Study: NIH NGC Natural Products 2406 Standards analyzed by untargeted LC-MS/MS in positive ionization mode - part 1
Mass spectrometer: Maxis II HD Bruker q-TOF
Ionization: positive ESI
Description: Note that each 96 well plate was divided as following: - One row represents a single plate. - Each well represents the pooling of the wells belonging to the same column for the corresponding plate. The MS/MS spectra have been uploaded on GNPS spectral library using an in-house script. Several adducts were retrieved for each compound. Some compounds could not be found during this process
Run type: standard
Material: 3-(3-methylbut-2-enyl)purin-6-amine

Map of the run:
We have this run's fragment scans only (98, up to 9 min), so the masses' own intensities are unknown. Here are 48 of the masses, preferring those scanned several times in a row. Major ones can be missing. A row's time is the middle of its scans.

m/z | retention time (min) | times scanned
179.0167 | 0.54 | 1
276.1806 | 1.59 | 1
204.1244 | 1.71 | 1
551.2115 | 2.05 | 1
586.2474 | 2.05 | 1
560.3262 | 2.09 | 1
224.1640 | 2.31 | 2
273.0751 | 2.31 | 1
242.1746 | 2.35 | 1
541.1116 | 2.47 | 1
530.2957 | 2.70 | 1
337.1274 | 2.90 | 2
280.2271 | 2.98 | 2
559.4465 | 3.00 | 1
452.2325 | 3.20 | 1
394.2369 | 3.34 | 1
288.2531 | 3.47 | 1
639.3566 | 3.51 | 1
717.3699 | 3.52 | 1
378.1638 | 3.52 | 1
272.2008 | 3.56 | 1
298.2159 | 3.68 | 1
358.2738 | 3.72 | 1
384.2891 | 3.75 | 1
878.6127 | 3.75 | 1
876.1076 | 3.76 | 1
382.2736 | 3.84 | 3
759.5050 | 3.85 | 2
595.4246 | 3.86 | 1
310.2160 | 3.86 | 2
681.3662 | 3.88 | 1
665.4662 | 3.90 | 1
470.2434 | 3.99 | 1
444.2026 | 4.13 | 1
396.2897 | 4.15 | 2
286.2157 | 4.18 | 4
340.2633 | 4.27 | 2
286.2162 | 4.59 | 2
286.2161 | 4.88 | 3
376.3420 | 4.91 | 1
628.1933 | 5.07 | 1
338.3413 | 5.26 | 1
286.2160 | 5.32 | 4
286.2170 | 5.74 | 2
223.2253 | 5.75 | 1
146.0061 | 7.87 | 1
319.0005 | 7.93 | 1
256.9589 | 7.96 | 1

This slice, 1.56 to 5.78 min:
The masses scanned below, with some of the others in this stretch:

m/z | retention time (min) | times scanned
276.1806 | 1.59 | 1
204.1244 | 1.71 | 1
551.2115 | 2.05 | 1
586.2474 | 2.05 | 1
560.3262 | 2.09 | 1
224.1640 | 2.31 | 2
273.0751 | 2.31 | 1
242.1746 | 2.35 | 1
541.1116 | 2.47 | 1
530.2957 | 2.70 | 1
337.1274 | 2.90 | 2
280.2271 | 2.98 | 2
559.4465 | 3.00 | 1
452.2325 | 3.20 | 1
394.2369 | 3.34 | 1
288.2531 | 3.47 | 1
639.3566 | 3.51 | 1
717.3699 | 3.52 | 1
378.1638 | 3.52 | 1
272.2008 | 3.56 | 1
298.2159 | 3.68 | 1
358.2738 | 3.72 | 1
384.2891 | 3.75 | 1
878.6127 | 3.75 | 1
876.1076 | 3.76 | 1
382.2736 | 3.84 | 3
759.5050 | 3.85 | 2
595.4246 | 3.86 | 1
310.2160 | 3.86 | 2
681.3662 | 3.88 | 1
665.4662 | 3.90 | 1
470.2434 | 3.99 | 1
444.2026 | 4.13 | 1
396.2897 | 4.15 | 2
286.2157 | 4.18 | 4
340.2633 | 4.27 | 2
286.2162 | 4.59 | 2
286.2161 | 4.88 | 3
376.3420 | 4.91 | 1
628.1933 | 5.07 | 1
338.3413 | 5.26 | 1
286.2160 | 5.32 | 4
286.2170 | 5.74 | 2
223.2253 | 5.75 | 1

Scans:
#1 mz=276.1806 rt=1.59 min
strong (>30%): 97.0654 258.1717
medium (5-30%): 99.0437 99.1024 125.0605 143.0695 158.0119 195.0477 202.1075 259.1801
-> Best ion formula, uncertain: C13H26NO5+. Estimated probability 0.79.
Peaks:
m/z 258.1717 C13H24NO4+ loss of H2O
m/z 202.1075 C9H16NO4+ loss of C4H10O
m/z 143.0695 C7H11O3+
m/z 125.0605 C7H9O2+
m/z 99.0437 C5H7O2+
m/z 97.0654 C6H9O+
Structure candidates for C13H25NO5 [M+H]+, most likely first:
8% CCC(C)(O)C(CO)NC(=O)C(C)=CC(O)C(C)O (in silico)
4% CC(=CCC(O)CN(CC(C)O)CC(C)O)C(=O)O
4% COC(=O)CCCCCN1CC(O)C(O)C(O)C1C
84% something else

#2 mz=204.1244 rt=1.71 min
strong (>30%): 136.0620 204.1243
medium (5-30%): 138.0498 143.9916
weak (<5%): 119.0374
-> Likely formula C10H13N5 ([M+H]+, ion C10H14N5+). Estimated probability 0.93. Class: Imidazopyrimidines.
Peaks:
m/z 204.1243 C10H14N5+ (precursor)
m/z 136.0620 C5H6N5+ loss of C5H8

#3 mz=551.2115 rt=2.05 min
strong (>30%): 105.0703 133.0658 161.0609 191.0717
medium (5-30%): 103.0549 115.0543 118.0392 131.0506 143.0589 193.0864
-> Ion formula C27H35O12+; adduct and structure open. Estimated probability 1.00.
Peaks:
m/z 193.0864 C11H13O3+
m/z 191.0717 C11H11O3+
m/z 161.0609 C10H9O2+
m/z 133.0658 C9H9O+
m/z 131.0506 C9H7O+
m/z 115.0543 C9H7+
m/z 105.0703 C8H9+
m/z 103.0549 C8H7+

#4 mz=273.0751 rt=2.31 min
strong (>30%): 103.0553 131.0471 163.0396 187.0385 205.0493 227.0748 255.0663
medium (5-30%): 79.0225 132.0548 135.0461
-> Ion formula C15H13O5+; adduct and structure open. Estimated probability 1.00. Class: Benzofurans.
Peaks:
m/z 255.0663 C15H11O4+ loss of H2O
m/z 205.0493 C11H9O4+ loss of C4H4O
m/z 187.0385 C11H7O3+ loss of C4H6O2
m/z 163.0396 C9H7O3+
m/z 131.0471 C9H7O+
m/z 103.0553 C8H7+

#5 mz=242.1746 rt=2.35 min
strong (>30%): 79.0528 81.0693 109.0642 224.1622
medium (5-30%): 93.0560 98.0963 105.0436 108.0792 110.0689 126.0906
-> Likely formula C13H23NO3 ([M+H]+, ion C13H24NO3+). Estimated probability 0.94. Class: Fatty Acyls.
Peaks:
m/z 224.1622 C13H22NO2+ loss of H2O
m/z 126.0906 C7H12NO+
m/z 109.0642 C7H9O+
m/z 108.0792 C7H10N+
m/z 98.0963 C6H12N+
m/z 93.0560 C3H9O3+
m/z 81.0693 C6H9+
m/z 79.0528 C6H7+

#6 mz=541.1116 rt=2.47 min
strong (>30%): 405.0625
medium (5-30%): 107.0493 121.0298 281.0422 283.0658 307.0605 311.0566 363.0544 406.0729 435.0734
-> Ion formula C30H21O10+; adduct and structure open. Estimated probability 0.97.
Peaks:
m/z 435.0734 C23H15O9+
m/z 405.0625 C22H13O8+
m/z 311.0566 C17H11O6+
m/z 307.0605 C18H11O5+
m/z 281.0422 C16H9O5+
m/z 121.0298 C7H5O2+
m/z 107.0493 C7H7O+

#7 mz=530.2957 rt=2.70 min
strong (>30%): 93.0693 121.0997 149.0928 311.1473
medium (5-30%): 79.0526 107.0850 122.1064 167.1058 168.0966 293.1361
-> [M+NH4]+ of C26H40O10; probably Cuniloside, CC(C)(O)C1CC=C(C(=O)OCC2OC(OC(=O)C3=CCC(C(C)(C)O)CC3)C(O)C(O)C2O)CC1 or a near isomer. Estimated probability 0.84.
Peaks:
m/z 311.1473 C16H23O6+
m/z 293.1361 C16H21O5+
m/z 167.1058 C10H15O2+
m/z 121.0997 C9H13+
m/z 107.0850 C8H11+
m/z 93.0693 C7H9+
m/z 79.0526 C6H7+
Structure candidates for C26H40O10 [M+NH4]+, most likely first:
31% Cuniloside, CC(C)(O)C1CC=C(C(=O)OCC2OC(OC(=O)C3=CCC(C(C)(C)O)CC3)C(O)C(O)C2O)CC1
17% C=CC(C)(O)CCC=C(C)C(=O)OC1OC(COC(=O)C2=CCC(C(C)(C)O)CC2)C(O)C(O)C1O
52% something else

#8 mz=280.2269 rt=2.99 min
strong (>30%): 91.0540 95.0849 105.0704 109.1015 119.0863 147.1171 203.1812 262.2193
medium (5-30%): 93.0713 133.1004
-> Likely formula C17H29NO2 ([M+H]+, ion C17H30NO2+). Estimated probability 0.76.
Peaks:
m/z 262.2193 C17H28NO+ loss of H2O
m/z 203.1812 C15H23+ loss of C2H7NO2
m/z 147.1171 C11H15+
m/z 133.1004 C10H13+
m/z 119.0863 C9H11+
m/z 109.1015 C8H13+
m/z 105.0704 C8H9+
m/z 95.0849 C7H11+
m/z 93.0713 C7H9+
m/z 91.0540 C7H7+

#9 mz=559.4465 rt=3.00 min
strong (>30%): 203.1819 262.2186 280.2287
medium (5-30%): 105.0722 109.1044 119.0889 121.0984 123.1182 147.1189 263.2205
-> Comes out with scan 8, and together they fit one molecule, C17H29NO2, as [M+H]+ there and [2M+H]+ here. That would make the ion C34H59N2O4+.
Peaks:
m/z 280.2287 C17H30NO2+
m/z 262.2186 C17H28NO+
m/z 123.1182 C9H15+
m/z 121.0984 C4H13N2O2+

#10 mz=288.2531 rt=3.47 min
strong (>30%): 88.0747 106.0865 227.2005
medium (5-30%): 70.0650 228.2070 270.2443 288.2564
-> [M+H]+ of C16H33NO3: Lauryl diethanolamide, CCCCCCCCCCCC(=O)N(CCO)CCO, or an isomer much like it. Estimated probability 0.96. Class: Fatty Acyls.
Peaks:
m/z 270.2443 C16H32NO2+ loss of H2O
m/z 227.2005 C14H27O2+ loss of C2H7NO
m/z 106.0865 C4H12NO2+
m/z 88.0747 C4H10NO+
m/z 70.0650 C4H8N+
Structure candidates for C16H33NO3 [M+H]+, most likely first:
15% Lauryl diethanolamide, CCCCCCCCCCCC(=O)N(CCO)CCO
85% something else

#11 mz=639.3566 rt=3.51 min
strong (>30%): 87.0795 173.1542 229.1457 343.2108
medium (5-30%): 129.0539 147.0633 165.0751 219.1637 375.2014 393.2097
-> Tentatively CCC(C)C(O)C(=O)OC(C(=O)OC(C(=O)OC(C(=O)OCC(O)C(O)C(O)C(O)CO)C(C)CC)C(C)CC)C(C)CC or a related isomer (C30H54O14, [M+H]+). Estimated probability 0.57. Class: Peptidomimetics.
Peaks:
m/z 393.2097 C18H33O9+
m/z 375.2014 C18H31O8+
m/z 343.2108 C18H31O6+
m/z 229.1457 C12H21O4+
m/z 173.1542 C10H21O2+
m/z 165.0751 C6H13O5+
m/z 147.0633 C6H11O4+
m/z 129.0539 C6H9O3+
m/z 87.0795 C5H11O+
Structure candidates for C30H54O14 [M+H]+, most likely first:
43% CCC(C)C(O)C(=O)OC(C(=O)OC(C(=O)OC(C(=O)OCC(O)C(O)C(O)C(O)CO)C(C)CC)C(C)CC)C(C)CC
57% something else

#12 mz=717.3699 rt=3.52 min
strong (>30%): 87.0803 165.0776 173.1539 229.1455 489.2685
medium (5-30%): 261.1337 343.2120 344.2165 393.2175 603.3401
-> Likely formula C35H60O17 ([M+H-2H2O]+, ion C35H57O15+). Estimated probability 0.76.
Peaks:
m/z 603.3401 C30H51O12+
m/z 489.2685 C24H41O10+
m/z 393.2175 C29H29O+
m/z 343.2120 C18H31O6+
m/z 261.1337 C12H21O6+
m/z 229.1455 C12H21O4+
m/z 173.1539 C10H21O2+
m/z 87.0803 C5H11O+

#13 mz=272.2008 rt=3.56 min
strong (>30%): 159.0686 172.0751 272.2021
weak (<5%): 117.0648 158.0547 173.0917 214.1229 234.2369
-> [M+H]+ of C18H25NO; best candidate, uncertain: 2-Nonylquinolin-4(1h)-One, CCCCCCCCCc1cc(=O)c2ccccc2[nH]1. Estimated probability 0.59. Class: Quinolines and derivatives.
Peaks:
m/z 272.2021 C18H26NO+ (precursor)
m/z 214.1229 C14H16NO+ loss of C4H10
m/z 172.0751 C11H10NO+
Structure candidates for C18H25NO [M+H]+, most likely first:
59% 2-Nonylquinolin-4(1h)-One, CCCCCCCCCc1cc(=O)c2ccccc2[nH]1
4% 3-methyl-2-octyl-1H-quinolin-4-one, CCCCCCCCc1[nH]c2ccccc2c(=O)c1C
37% something else

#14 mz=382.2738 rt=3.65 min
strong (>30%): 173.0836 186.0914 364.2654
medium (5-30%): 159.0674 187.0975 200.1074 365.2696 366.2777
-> Likely formula C25H35NO2 ([M+H]+, ion C25H36NO2+). Estimated probability 0.94. Class: Quinolines and derivatives.
Peaks:
m/z 364.2654 C25H34NO+ loss of H2O
m/z 200.1074 C13H14NO+
m/z 186.0914 C12H12NO+

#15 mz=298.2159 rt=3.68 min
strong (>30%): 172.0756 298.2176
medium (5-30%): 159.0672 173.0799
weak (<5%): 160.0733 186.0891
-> Tentatively CCCCCCCCC=CCc1cc(=O)c2ccccc2[nH]1 or a related isomer (C20H27NO, [M+H]+). Estimated probability 0.52. Class: Quinolines and derivatives.
Peaks:
m/z 298.2176 C20H28NO+ (precursor)
m/z 186.0891 C12H12NO+
m/z 172.0756 C11H10NO+

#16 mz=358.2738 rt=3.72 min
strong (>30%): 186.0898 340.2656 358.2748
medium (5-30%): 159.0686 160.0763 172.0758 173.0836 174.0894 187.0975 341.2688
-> Likely formula C23H35NO2 ([M+H]+, ion C23H36NO2+). Estimated probability 0.77. Class: Quinolines and derivatives.
Peaks:
m/z 358.2748 C23H36NO2+ (precursor)
m/z 340.2656 C23H34NO+ loss of H2O
m/z 186.0898 C12H12NO+
m/z 172.0758 C11H10NO+
m/z 160.0763 C10H10NO+
Structure candidates for C23H35NO2 [M+H]+, most likely first:
20% 2-(12-hydroxy-12-methyltridecyl)-1H-quinolin-4-one, CC(C)(O)CCCCCCCCCCCc1cc(=O)c2ccccc2[nH]1
18% 2-(12-hydroxytridecyl)-1-methylquinolin-4-one, CC(O)CCCCCCCCCCCc1cc(=O)c2ccccc2n1C
4% Cn1c(CCCCCCCCCCCCCO)cc(=O)c2ccccc21 (in silico)
58% something else

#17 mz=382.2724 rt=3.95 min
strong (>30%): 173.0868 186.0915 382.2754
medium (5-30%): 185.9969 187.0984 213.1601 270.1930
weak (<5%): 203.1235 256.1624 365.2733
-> Ion formula C25H36NO2+; adduct and structure open. Estimated probability 0.91. Class: Quinolines and derivatives.
Peaks:
m/z 382.2754 C25H36NO2+ (precursor)
m/z 186.0915 C12H12NO+
Structure candidates for C25H35NO2 [M+H]+, most likely first:
8% Cn1c(CCCCCC=CCC=CCCCCCO)cc(=O)c2ccccc21 (in silico)
5% CCCCCC=CCC1OC1CCCCCc1cc(=O)c2ccccc2n1C (in silico)
87% something else

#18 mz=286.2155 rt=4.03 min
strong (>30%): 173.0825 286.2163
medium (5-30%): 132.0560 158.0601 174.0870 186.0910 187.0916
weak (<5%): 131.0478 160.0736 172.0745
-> Likely formula C19H27NO ([M+H]+, ion C19H28NO+). Estimated probability 0.99. Class: Quinolines and derivatives.
Peaks:
m/z 286.2163 C19H28NO+ (precursor)
m/z 186.0910 C12H12NO+
m/z 172.0745 C11H10NO+
m/z 160.0736 C10H10NO+
m/z 158.0601 C10H8NO+
m/z 131.0478 C9H7O+

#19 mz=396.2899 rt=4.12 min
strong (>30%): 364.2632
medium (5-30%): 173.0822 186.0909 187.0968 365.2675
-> Best ion formula, uncertain: C26H38NO2+. Estimated probability 0.64.
Peaks:
m/z 364.2632 C25H34NO+ loss of CH4O
m/z 186.0909 C12H12NO+

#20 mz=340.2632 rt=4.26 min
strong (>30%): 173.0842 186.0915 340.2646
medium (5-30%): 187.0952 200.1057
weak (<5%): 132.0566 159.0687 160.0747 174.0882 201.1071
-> Likely formula C23H33NO ([M+H]+, ion C23H34NO+). Estimated probability 0.98. Class: Quinolines and derivatives.
Peaks:
m/z 340.2646 C23H34NO+ (precursor)
m/z 200.1057 C13H14NO+
m/z 186.0915 C12H12NO+
m/z 160.0747 C10H10NO+

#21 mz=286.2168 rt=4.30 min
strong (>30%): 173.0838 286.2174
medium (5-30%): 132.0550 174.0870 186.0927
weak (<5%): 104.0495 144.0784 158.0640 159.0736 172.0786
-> Likely formula C19H27NO ([M+H]+, ion C19H28NO+). Estimated probability 0.98. Class: Quinolines and derivatives.
Peaks:
m/z 286.2174 C19H28NO+ (precursor)
m/z 186.0927 C12H12NO+
m/z 104.0495 C7H6N+

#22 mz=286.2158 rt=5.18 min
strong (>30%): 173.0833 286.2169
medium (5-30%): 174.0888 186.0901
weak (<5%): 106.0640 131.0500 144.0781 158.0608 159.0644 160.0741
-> Likely HMNQ, CCCCCCCCCc1[nH]c2ccccc2c(=O)c1C (C19H27NO, [M+H]+). Estimated probability 0.77. Class: Quinolines and derivatives.
Peaks:
m/z 286.2169 C19H28NO+ (precursor)
m/z 186.0901 C12H12NO+ from *CCc1[nH]c2ccccc2c(=O)c1C
m/z 160.0741 C10H10NO+ from *c1[nH]c2ccccc2c(=O)c1C
m/z 158.0608 C10H8NO+ from *c1[nH]c2ccccc2c(=O)c1C
m/z 131.0500 C9H7O+
m/z 106.0640 C7H8N+
Structure candidates for C19H27NO [M+H]+, most likely first:
77% HMNQ, CCCCCCCCCc1[nH]c2ccccc2c(=O)c1C
23% something else

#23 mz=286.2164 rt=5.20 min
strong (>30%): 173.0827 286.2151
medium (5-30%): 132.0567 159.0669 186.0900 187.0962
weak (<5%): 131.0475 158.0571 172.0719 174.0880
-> Likely formula C19H27NO ([M+H]+, ion C19H28NO+). Estimated probability 0.98. Class: Quinolines and derivatives.
Peaks:
m/z 286.2151 C19H28NO+ (precursor)
m/z 186.0900 C12H12NO+
m/z 131.0475 C9H7O+

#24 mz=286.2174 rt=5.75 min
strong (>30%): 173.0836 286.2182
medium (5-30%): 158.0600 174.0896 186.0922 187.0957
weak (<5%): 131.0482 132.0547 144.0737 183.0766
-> Likely formula C19H27NO ([M+H]+, ion C19H28NO+). Estimated probability 0.98. Class: Quinolines and derivatives.
Peaks:
m/z 286.2182 C19H28NO+ (precursor)
m/z 186.0922 C12H12NO+
m/z 158.0600 C10H8NO+
m/z 131.0482 C9H7O+

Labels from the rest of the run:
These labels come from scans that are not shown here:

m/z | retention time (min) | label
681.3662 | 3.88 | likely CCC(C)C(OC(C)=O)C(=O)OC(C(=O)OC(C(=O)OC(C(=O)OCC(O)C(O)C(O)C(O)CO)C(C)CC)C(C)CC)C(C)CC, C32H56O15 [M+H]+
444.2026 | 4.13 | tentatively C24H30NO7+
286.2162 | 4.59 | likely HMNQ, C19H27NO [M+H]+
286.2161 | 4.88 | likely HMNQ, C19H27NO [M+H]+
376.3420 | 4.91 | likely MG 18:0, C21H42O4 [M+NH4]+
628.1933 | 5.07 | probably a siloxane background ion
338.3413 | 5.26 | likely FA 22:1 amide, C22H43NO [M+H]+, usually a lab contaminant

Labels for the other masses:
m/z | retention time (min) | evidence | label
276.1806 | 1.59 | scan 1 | tentatively C13H26NO5+
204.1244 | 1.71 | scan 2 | probably C10H13N5 [M+H]+
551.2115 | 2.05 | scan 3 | C27H35O12+
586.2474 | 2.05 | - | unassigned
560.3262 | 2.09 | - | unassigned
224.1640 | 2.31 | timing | probably [M+H-H2O]+ of the molecule that gives 242.1746 (C13H23NO3)
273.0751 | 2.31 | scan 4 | C15H13O5+
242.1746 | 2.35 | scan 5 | probably C13H23NO3 [M+H]+
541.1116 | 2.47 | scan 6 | C30H21O10+
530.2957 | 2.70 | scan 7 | likely Cuniloside or an isomer, C26H40O10 [M+NH4]+
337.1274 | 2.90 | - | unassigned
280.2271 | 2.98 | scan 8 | probably C17H29NO2 [M+H]+
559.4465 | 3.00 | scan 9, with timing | probably [2M+H]+ of the molecule that gives 280.2271 (C17H29NO2)
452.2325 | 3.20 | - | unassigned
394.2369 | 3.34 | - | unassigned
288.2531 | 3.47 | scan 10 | Lauryl diethanolamide or an isomer, C16H33NO3 [M+H]+, usually a lab contaminant
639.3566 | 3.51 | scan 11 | tentatively CCC(C)C(O)C(=O)OC(C(=O)OC(C(=O)OC(C(=O)OCC(O)C(O)C(O)C(O)CO)C(C)CC)C(C)CC)C(C)CC or an isomer, C30H54O14 [M+H]+
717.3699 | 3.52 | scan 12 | probably C35H60O17 [M+H-2H2O]+
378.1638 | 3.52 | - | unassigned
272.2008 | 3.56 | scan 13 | tentatively 2-Nonylquinolin-4(1h)-One, C18H25NO [M+H]+
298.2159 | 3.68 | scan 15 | tentatively CCCCCCCCC=CCc1cc(=O)c2ccccc2[nH]1 or an isomer, C20H27NO [M+H]+
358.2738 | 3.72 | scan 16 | probably C23H35NO2 [M+H]+
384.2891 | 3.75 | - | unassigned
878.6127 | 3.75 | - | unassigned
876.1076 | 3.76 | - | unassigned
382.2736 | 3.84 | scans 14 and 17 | probably C25H35NO2 [M+H]+
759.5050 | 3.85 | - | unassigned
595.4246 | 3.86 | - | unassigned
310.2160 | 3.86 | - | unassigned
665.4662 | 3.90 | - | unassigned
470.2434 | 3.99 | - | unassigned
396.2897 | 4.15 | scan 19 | tentatively C26H38NO2+
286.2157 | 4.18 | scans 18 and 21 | probably C19H27NO [M+H]+
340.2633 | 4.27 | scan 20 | probably C23H33NO [M+H]+
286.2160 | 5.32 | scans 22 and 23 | likely HMNQ, C19H27NO [M+H]+
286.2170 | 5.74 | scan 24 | probably C19H27NO [M+H]+
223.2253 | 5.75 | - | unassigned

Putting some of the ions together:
- At 2.35 min, 2 masses probably come from one molecule, C13H23NO3: 242.1746 [M+H]+ and 224.1640 [M+H-H2O]+.
- At 2.98 min, 2 masses probably come from one molecule, C17H29NO2: 280.2271 [M+H]+ and 559.4465 [2M+H]+.